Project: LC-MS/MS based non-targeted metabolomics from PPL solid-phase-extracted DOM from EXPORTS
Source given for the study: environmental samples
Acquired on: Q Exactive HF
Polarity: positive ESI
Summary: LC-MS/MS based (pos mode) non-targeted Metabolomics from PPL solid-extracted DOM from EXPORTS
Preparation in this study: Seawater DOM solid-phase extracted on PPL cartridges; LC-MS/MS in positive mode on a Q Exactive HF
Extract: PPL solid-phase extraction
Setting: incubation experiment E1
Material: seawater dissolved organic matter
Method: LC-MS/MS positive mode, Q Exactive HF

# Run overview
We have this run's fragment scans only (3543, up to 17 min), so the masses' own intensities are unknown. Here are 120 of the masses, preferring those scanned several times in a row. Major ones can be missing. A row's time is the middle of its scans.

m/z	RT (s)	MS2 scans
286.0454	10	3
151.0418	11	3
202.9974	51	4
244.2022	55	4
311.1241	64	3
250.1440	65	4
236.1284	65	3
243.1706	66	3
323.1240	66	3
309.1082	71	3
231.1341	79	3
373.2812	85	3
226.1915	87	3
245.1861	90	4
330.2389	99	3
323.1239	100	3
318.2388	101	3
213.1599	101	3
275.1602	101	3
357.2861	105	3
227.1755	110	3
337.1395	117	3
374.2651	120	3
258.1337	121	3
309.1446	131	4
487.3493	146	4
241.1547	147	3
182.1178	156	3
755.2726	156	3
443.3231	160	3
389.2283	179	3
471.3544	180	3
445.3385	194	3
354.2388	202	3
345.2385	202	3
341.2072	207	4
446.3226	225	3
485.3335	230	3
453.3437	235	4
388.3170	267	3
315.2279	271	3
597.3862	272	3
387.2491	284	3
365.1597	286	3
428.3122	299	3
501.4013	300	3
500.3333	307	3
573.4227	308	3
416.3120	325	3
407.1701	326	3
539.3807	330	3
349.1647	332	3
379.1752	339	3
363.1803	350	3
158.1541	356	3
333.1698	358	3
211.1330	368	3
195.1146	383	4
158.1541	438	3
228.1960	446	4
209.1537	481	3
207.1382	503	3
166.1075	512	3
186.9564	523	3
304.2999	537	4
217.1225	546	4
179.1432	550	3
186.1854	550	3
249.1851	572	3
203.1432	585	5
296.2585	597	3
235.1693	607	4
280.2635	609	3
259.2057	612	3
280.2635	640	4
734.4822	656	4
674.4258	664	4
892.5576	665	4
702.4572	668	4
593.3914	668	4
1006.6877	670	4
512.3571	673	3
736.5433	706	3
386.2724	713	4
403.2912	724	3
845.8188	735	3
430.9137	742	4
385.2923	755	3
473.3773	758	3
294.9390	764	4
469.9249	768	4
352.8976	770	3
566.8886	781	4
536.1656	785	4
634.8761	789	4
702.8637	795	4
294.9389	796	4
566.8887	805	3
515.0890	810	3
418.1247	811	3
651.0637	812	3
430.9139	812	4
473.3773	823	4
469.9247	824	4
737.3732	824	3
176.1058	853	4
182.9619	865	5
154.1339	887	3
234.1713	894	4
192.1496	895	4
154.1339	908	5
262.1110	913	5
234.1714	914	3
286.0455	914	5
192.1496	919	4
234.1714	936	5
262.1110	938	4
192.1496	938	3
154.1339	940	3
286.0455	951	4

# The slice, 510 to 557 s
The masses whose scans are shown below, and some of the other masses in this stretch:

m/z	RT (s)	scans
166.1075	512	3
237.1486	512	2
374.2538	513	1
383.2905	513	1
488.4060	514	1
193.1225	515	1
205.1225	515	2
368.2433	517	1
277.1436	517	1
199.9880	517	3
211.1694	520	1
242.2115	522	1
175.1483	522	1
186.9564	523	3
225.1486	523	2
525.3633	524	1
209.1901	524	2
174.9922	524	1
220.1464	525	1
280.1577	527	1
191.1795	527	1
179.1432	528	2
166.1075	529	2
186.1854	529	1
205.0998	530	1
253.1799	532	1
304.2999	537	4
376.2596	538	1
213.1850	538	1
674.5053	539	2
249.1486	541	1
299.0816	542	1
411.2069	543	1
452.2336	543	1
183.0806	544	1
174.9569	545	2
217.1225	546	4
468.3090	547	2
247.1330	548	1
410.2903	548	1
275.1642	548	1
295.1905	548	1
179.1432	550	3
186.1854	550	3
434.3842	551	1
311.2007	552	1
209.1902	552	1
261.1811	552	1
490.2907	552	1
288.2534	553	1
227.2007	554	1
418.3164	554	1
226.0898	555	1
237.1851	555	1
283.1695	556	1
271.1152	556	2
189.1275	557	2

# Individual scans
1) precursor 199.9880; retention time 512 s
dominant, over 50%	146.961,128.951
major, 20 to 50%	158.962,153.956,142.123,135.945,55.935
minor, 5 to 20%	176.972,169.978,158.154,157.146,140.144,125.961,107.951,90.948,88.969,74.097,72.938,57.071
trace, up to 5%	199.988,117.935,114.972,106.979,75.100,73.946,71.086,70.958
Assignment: Likely inorganic or metal-containing ion.

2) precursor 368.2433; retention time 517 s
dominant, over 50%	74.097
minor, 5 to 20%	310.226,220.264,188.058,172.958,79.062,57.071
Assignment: Ion formula probably C20H34NO5+.
Peak formulas, by exact mass: 57.071 C4H9+; 74.097 C4H12N+

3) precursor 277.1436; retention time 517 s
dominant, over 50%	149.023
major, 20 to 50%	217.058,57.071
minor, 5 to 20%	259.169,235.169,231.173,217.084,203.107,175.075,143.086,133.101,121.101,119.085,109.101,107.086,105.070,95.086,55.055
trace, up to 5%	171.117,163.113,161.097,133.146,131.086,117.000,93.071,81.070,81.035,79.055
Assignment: Ion C16H21O4+, likely [M+H]+ of C16H20O4; structure open. Likely class: Benzene and substituted derivatives.
Peak formulas, by exact mass: 55.055 C4H7+; 57.071 C4H9+; 79.055 C6H7+; 81.070 C6H9+; 93.071 C7H9+; 95.086 C7H11+; 105.070 C8H9+; 107.086 C8H11+; 109.101 C8H13+; 119.085 C9H11+; 121.101 C9H13+; 131.086 C10H11+; 133.101 C10H13+; 143.086 C11H11+; 149.023 C8H5O3+; 161.097 C11H13O+; 163.113 C11H15O+; 171.117 C13H15+; 203.107 C13H15O2+ (C3H6O2 lost)

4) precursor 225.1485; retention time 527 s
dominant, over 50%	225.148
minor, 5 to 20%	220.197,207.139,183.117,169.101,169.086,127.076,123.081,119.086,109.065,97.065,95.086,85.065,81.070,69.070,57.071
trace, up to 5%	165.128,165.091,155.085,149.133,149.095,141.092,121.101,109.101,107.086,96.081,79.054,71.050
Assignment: Ion C13H21O3+, likely [M+H]+ of C13H20O3; structure open.
Peak formulas, by exact mass: 57.071 C4H9+; 69.070 C5H9+; 71.050 C4H7O+; 79.054 C6H7+; 81.070 C6H9+; 85.065 C5H9O+; 95.086 C7H11+; 97.065 C6H9O+; 107.086 C8H11+; 109.065 C7H9O+; 109.101 C8H13+; 119.086 C9H11+; 121.101 C9H13+; 123.081 C8H11O+; 127.076 C7H11O2+ (C6H10O lost); 141.092 C8H13O2+ (C5H8O lost); 149.133 C11H17+ (C2H4O3 lost); 165.091 C10H13O2+ (C3H8O lost); 165.128 C11H17O+ (C2H4O2 lost); 169.086 C9H13O3+ (C4H8 lost); 207.139 C13H19O2+ (H2O lost); 225.148 C13H21O3+ precursor

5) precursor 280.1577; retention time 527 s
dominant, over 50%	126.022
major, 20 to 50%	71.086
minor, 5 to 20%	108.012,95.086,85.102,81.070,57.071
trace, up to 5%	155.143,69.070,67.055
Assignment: Ion C12H26NO4S+, likely [M+H]+ of C12H25NO4S; structure open. Likely class: Fatty Acyls.
Peak formulas, by exact mass: 57.071 C4H9+; 71.086 C5H11+; 81.070 C6H9+; 85.102 C6H13+; 95.086 C7H11+; 108.012 C2H6NO2S+; 126.022 C2H8NO3S+; 155.143 C10H19O+

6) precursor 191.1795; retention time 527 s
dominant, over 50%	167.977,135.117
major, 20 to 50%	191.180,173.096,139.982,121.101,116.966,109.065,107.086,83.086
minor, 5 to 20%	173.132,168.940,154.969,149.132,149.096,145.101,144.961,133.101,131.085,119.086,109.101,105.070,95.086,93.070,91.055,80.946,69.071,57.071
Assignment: Composition C14H23+; not identified further.
Peak formulas, by exact mass: 57.071 C4H9+; 69.071 C5H9+; 83.086 C6H11+; 91.055 C7H7+; 93.070 C7H9+ (C7H14 lost); 95.086 C7H11+ (C7H12 lost); 105.070 C8H9+ (C6H14 lost); 107.086 C8H11+ (C6H12 lost); 109.101 C8H13+ (C6H10 lost); 119.086 C9H11+ (C5H12 lost); 121.101 C9H13+ (C5H10 lost); 133.101 C10H13+ (C4H10 lost); 135.117 C10H15+ (C4H8 lost); 149.132 C11H17+ (C3H6 lost); 191.180 C14H23+ precursor

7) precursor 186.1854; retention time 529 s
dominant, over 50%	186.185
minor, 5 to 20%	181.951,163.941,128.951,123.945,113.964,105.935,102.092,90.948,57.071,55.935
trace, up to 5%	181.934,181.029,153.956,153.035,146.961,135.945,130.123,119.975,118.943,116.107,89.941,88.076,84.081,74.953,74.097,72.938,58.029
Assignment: Ion C11H24NO+, likely [M+H]+ of C11H23NO; structure open.

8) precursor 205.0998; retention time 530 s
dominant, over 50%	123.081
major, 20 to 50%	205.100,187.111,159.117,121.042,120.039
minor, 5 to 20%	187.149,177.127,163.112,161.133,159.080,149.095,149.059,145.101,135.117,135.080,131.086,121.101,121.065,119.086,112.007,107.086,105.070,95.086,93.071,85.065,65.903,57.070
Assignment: Low-mass fragments fit 131.086 C10H11+, 105.070 C8H9+, 95.086 C7H11+, 93.071 C7H9+, 85.065 C5H9O+, 57.070 C4H9+.

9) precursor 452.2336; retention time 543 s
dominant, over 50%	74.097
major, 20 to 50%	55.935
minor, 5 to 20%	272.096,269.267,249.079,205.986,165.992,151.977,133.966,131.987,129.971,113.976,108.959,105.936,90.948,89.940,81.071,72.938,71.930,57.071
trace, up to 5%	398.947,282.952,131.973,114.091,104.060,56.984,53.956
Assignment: Low-mass fragments fit 81.071 C6H9+, 74.097 C4H12N+.

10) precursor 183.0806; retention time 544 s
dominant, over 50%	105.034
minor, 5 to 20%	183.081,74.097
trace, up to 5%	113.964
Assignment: Best structure, with high confidence: Benzophenone, O=C(c1ccccc1)c1ccccc1 (C13H10O, [M+H]+). Likely class: Benzene and substituted derivatives.
Peak formulas, by exact mass: 105.034 C7H5O+ benzoyl; 183.081 C13H11O+ precursor
Ranked candidates for C13H10O [M+H]+: Benzophenone, O=C(c1ccccc1)c1ccccc1 0.96; not listed 0.04

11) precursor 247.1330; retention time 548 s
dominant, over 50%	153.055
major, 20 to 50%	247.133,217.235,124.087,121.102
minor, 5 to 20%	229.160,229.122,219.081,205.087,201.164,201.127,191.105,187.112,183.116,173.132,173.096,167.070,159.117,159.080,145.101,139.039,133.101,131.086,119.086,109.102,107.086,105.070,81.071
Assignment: Composition C15H19O3+; not identified further.
Peak formulas, by exact mass: 81.071 C6H9+; 105.070 C8H9+; 107.086 C8H11+; 109.102 C8H13+; 119.086 C9H11+; 121.102 C9H13+; 131.086 C10H11+; 133.101 C10H13+; 139.039 C7H7O3+; 145.101 C11H13+; 153.055 C8H9O3+ (C7H10 lost); 159.080 C11H11O+ (C4H8O2 lost); 159.117 C12H15+ (C3H4O3 lost); 167.070 C9H11O3+ (C6H8 lost); 173.132 C13H17+ (C2H2O3 lost); 187.112 C13H15O+ (C2H4O2 lost); 201.127 C14H17O+ (CH2O2 lost); 205.087 C12H13O3+ (C3H6 lost); 229.122 C15H17O2+ (H2O lost); 247.133 C15H19O3+ precursor

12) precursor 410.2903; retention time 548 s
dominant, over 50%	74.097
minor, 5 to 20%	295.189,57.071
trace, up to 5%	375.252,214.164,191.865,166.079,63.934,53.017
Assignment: Composition C23H40NO5+; not identified further. This scan alone may not settle the call.
Peak formulas, by exact mass: 57.071 C4H9+; 74.097 C4H12N+

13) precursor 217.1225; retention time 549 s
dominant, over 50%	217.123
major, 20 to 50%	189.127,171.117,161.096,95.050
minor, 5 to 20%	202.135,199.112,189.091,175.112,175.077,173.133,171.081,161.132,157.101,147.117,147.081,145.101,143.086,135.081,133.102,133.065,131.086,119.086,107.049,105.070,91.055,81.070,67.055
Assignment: Composition C14H17O2+; not identified further.
Peak formulas, by exact mass: 67.055 C5H7+; 81.070 C6H9+; 91.055 C7H7+; 95.050 C6H7O+; 105.070 C8H9+; 107.049 C7H7O+; 119.086 C9H11+ (C5H6O2 lost); 131.086 C10H11+ (C4H6O2 lost); 133.065 C9H9O+ (C5H8O lost); 133.102 C10H13+ (C4H4O2 lost); 135.081 C9H11O+ (C5H6O lost); 143.086 C11H11+ (C3H6O2 lost); 145.101 C11H13+ (C3H4O2 lost); 147.081 C10H11O+ (C4H6O lost); 147.117 C11H15+ (C3H2O2 lost); 157.101 C12H13+ (C2H4O2 lost); 161.096 C11H13O+ (C3H4O lost); 161.132 C12H17+ (C2O2 lost); 171.081 C12H11O+ (C2H6O lost); 171.117 C13H15+ (CH2O2 lost); 173.133 C13H17+ (CO2 lost); 175.112 C12H15O+ (C2H2O lost); 189.091 C12H13O2+ (C2H4 lost); 189.127 C13H17O+ (CO lost); 199.112 C14H15O+ (H2O lost); 217.123 C14H17O2+ precursor

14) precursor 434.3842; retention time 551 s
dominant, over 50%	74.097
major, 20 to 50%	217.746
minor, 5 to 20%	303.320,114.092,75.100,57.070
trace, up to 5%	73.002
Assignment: Formula candidates: C24H52NO5+ 0.61. Low-mass fragments fit 114.092 C6H12NO+, 74.097 C4H12N+, 57.070 C4H9+.

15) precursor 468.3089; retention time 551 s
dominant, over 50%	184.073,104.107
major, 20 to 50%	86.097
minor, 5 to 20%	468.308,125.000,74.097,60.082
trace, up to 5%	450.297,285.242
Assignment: lysophosphatidylcholine; LPC 14:0; C22H46NO7P; [M+H]+.
Peak formulas, by exact mass: 60.082 C3H10N+; 74.097 C4H12N+; 86.097 C5H12N+; 104.107 C5H14NO+; 125.000 C2H6O4P+; 184.073 C5H15NO4P+; 468.308 C22H47NO7P+ precursor

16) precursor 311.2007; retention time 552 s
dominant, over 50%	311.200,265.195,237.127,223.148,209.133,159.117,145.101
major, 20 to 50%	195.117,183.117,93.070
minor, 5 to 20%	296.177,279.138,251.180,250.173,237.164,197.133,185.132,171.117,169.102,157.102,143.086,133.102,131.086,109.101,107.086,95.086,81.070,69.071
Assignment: Composition C21H27O2+; not identified further.
Peak formulas, by exact mass: 69.071 C5H9+; 81.070 C6H9+; 93.070 C7H9+; 95.086 C7H11+; 107.086 C8H11+; 109.101 C8H13+; 131.086 C10H11+; 133.102 C10H13+; 143.086 C11H11+; 145.101 C11H13+; 157.102 C12H13+; 159.117 C12H15+; 169.102 C13H13+; 171.117 C13H15+; 183.117 C14H15+; 185.132 C14H17+; 195.117 C15H15+; 197.133 C15H17+; 209.133 C16H17+; 223.148 C17H19+ (C4H8O2 lost); 237.127 C17H17O+ (C4H10O lost); 237.164 C18H21+ (C3H6O2 lost); 250.173 C19H22+•; 251.180 C19H23+ (C2H4O2 lost); 265.195 C20H25+ (CH2O2 lost); 296.177 C20H24O2+•; 311.200 C21H27O2+ precursor

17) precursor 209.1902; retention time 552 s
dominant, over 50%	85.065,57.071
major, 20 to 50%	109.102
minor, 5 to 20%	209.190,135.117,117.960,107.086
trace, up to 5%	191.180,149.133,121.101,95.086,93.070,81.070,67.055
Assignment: Composition C14H25O+; not identified further.
Peak formulas, by exact mass: 57.071 C4H9+; 85.065 C5H9O+; 93.070 C7H9+; 95.086 C7H11+; 107.086 C8H11+; 109.102 C8H13+; 135.117 C10H15+ (C4H10O lost); 209.190 C14H25O+ precursor
Ranked candidates for C14H24O [M+H]+: 7,11-dimethyldodeca-6,10-dien-5-one, CCCCC(=O)C=C(C)CCC=C(C)C 0.21; 2,6,10-trimethylundeca-5,9-dien-4-one, CC(C)=CCCC(C)=CC(=O)CC(C)C 0.03; not listed 0.76

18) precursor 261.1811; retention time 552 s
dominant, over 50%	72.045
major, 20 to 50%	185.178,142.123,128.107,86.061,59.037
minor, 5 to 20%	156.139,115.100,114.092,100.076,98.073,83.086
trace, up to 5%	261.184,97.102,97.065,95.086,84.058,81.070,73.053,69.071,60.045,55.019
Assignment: Ion C12H25N2O4+, likely [M+H]+ of C12H24N2O4; structure open.
Peak formulas, by exact mass: 55.019 C3H3O+; 60.045 C2H6NO+; 69.071 C5H9+; 72.045 C3H6NO+; 81.070 C6H9+; 83.086 C6H11+; 86.061 C4H8NO+; 95.086 C7H11+; 100.076 C5H10NO+; 114.092 C6H12NO+; 128.107 C7H14NO+; 142.123 C8H16NO+; 156.139 C9H18NO+; 261.184 C12H25N2O4+ precursor

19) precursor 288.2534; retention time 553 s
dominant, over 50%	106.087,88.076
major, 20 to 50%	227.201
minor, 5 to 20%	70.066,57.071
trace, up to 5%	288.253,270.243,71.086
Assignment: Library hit: Lauryl diethanolamide; C16H33NO3; [M+H]+; CCCCCCCCCCCC(=O)N(CCO)CCO. The spectrum does not place double bonds or branches. Belongs to Lipids and lipid-like molecules / Fatty Acyls.
Peak formulas, by exact mass: 57.071 C4H9+; 70.066 C4H8N+; 71.086 C5H11+; 88.076 C4H10NO+; 106.087 C4H12NO2+; 227.201 C14H27O2+ (C2H7NO lost); 288.253 C16H34NO3+ precursor

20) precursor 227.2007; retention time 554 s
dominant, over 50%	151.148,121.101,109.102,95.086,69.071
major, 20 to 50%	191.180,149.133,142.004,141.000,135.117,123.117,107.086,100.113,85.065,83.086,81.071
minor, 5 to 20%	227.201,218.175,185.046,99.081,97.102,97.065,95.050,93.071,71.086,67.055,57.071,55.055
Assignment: Ion C14H27O2+, likely [M+H]+ of C14H26O2; structure open.
Peak formulas, by exact mass: 55.055 C4H7+; 57.071 C4H9+; 67.055 C5H7+; 69.071 C5H9+; 71.086 C5H11+; 81.071 C6H9+; 83.086 C6H11+; 85.065 C5H9O+; 93.071 C7H9+; 95.050 C6H7O+; 95.086 C7H11+; 97.065 C6H9O+; 97.102 C7H13+; 99.081 C6H11O+; 107.086 C8H11+; 109.102 C8H13+; 121.101 C9H13+; 123.117 C9H15+; 149.133 C11H17+; 151.148 C11H19+ (C3H8O2 lost); 191.180 C14H23+ (2 H2O lost); 227.201 C14H27O2+ precursor

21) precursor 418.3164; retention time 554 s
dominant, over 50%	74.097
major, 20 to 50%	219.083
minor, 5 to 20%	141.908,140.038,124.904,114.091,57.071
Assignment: Composition C22H44NO6+; not identified further. Another ion of the same compound would help confirm this.
Peak formulas, by exact mass: 57.071 C4H9+; 74.097 C4H12N+; 114.091 C6H12NO+

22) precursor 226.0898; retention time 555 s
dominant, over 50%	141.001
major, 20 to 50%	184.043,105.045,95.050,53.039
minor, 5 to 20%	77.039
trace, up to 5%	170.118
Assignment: Ion C11H16NO2S+, likely [M+H]+ of C11H15NO2S; structure open. Likely class: Benzene and substituted derivatives.
Peak formulas, by exact mass: 53.039 C4H5+; 77.039 C6H5+; 95.050 C6H7O+; 141.001 C6H5O2S+ (C5H11N lost); 184.043 C8H10NO2S+ (C3H6 lost)
Ranked candidates for C11H15NO2S [M+H]+: N-pent-4-en-2-ylbenzenesulfonamide, C=CCC(C)NS(=O)(=O)c1ccccc1 0.19; not listed 0.81

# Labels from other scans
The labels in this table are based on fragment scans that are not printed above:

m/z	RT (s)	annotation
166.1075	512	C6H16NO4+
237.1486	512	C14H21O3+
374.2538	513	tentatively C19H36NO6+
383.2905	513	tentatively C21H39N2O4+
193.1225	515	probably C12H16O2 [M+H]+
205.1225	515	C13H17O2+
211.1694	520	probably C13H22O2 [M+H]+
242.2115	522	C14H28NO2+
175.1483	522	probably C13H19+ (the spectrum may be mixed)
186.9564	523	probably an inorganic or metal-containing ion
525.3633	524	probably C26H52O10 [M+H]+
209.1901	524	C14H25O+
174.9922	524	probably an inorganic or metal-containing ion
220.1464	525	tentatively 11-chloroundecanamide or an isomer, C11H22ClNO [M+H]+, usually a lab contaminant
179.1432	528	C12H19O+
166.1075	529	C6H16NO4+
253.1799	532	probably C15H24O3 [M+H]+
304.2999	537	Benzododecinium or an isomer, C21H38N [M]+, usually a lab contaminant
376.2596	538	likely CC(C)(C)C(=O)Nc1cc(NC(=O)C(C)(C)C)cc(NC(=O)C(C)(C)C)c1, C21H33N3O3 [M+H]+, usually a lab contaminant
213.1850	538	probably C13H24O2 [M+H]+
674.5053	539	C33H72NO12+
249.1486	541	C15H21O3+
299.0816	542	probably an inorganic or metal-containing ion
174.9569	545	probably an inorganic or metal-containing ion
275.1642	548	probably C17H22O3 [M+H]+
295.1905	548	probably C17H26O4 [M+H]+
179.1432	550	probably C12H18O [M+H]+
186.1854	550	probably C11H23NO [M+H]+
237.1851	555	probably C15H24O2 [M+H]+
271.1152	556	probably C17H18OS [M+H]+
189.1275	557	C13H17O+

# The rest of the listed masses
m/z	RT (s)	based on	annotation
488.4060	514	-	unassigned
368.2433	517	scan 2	tentatively C20H34NO5+
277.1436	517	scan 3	probably C16H20O4 [M+H]+
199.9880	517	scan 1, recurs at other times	probably an inorganic or metal-containing ion (perhaps background, or a peak's tail)
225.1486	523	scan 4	probably C13H20O3 [M+H]+
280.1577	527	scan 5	probably C12H25NO4S [M+H]+
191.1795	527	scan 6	C14H23+
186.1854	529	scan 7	probably C11H23NO [M+H]+
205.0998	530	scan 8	unassigned
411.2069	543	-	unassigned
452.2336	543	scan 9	unassigned
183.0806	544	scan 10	Benzophenone, C13H10O [M+H]+, usually a lab contaminant
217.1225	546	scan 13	C14H17O2+
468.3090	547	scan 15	LPC 14:0, C22H46NO7P [M+H]+
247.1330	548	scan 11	C15H19O3+
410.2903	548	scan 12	probably C23H40NO5+
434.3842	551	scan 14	unassigned
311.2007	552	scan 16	C21H27O2+
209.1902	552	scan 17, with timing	probably [M+H-H2O]+ of the molecule that gives 227.2007 (C14H26O2)
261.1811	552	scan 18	probably C12H24N2O4 [M+H]+
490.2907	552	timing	probably [M+Na]+ of the molecule that gives 468.3090 (LPC 14:0)
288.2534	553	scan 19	putatively Lauryl diethanolamide or an isomer, C16H33NO3 [M+H]+, usually a lab contaminant
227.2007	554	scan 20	probably C14H26O2 [M+H]+
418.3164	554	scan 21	probably C22H44NO6+
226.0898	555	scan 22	probably C11H15NO2S [M+H]+
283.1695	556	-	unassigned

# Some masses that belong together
- At 547 s, 2 masses probably come from one molecule, LPC 14:0 (C22H46NO7P): 468.3090 [M+H]+ and 490.2907 [M+Na]+.
- At 554 s, 2 masses probably come from one molecule, C14H26O2: 227.2007 [M+H]+ and 209.1902 [M+H-H2O]+.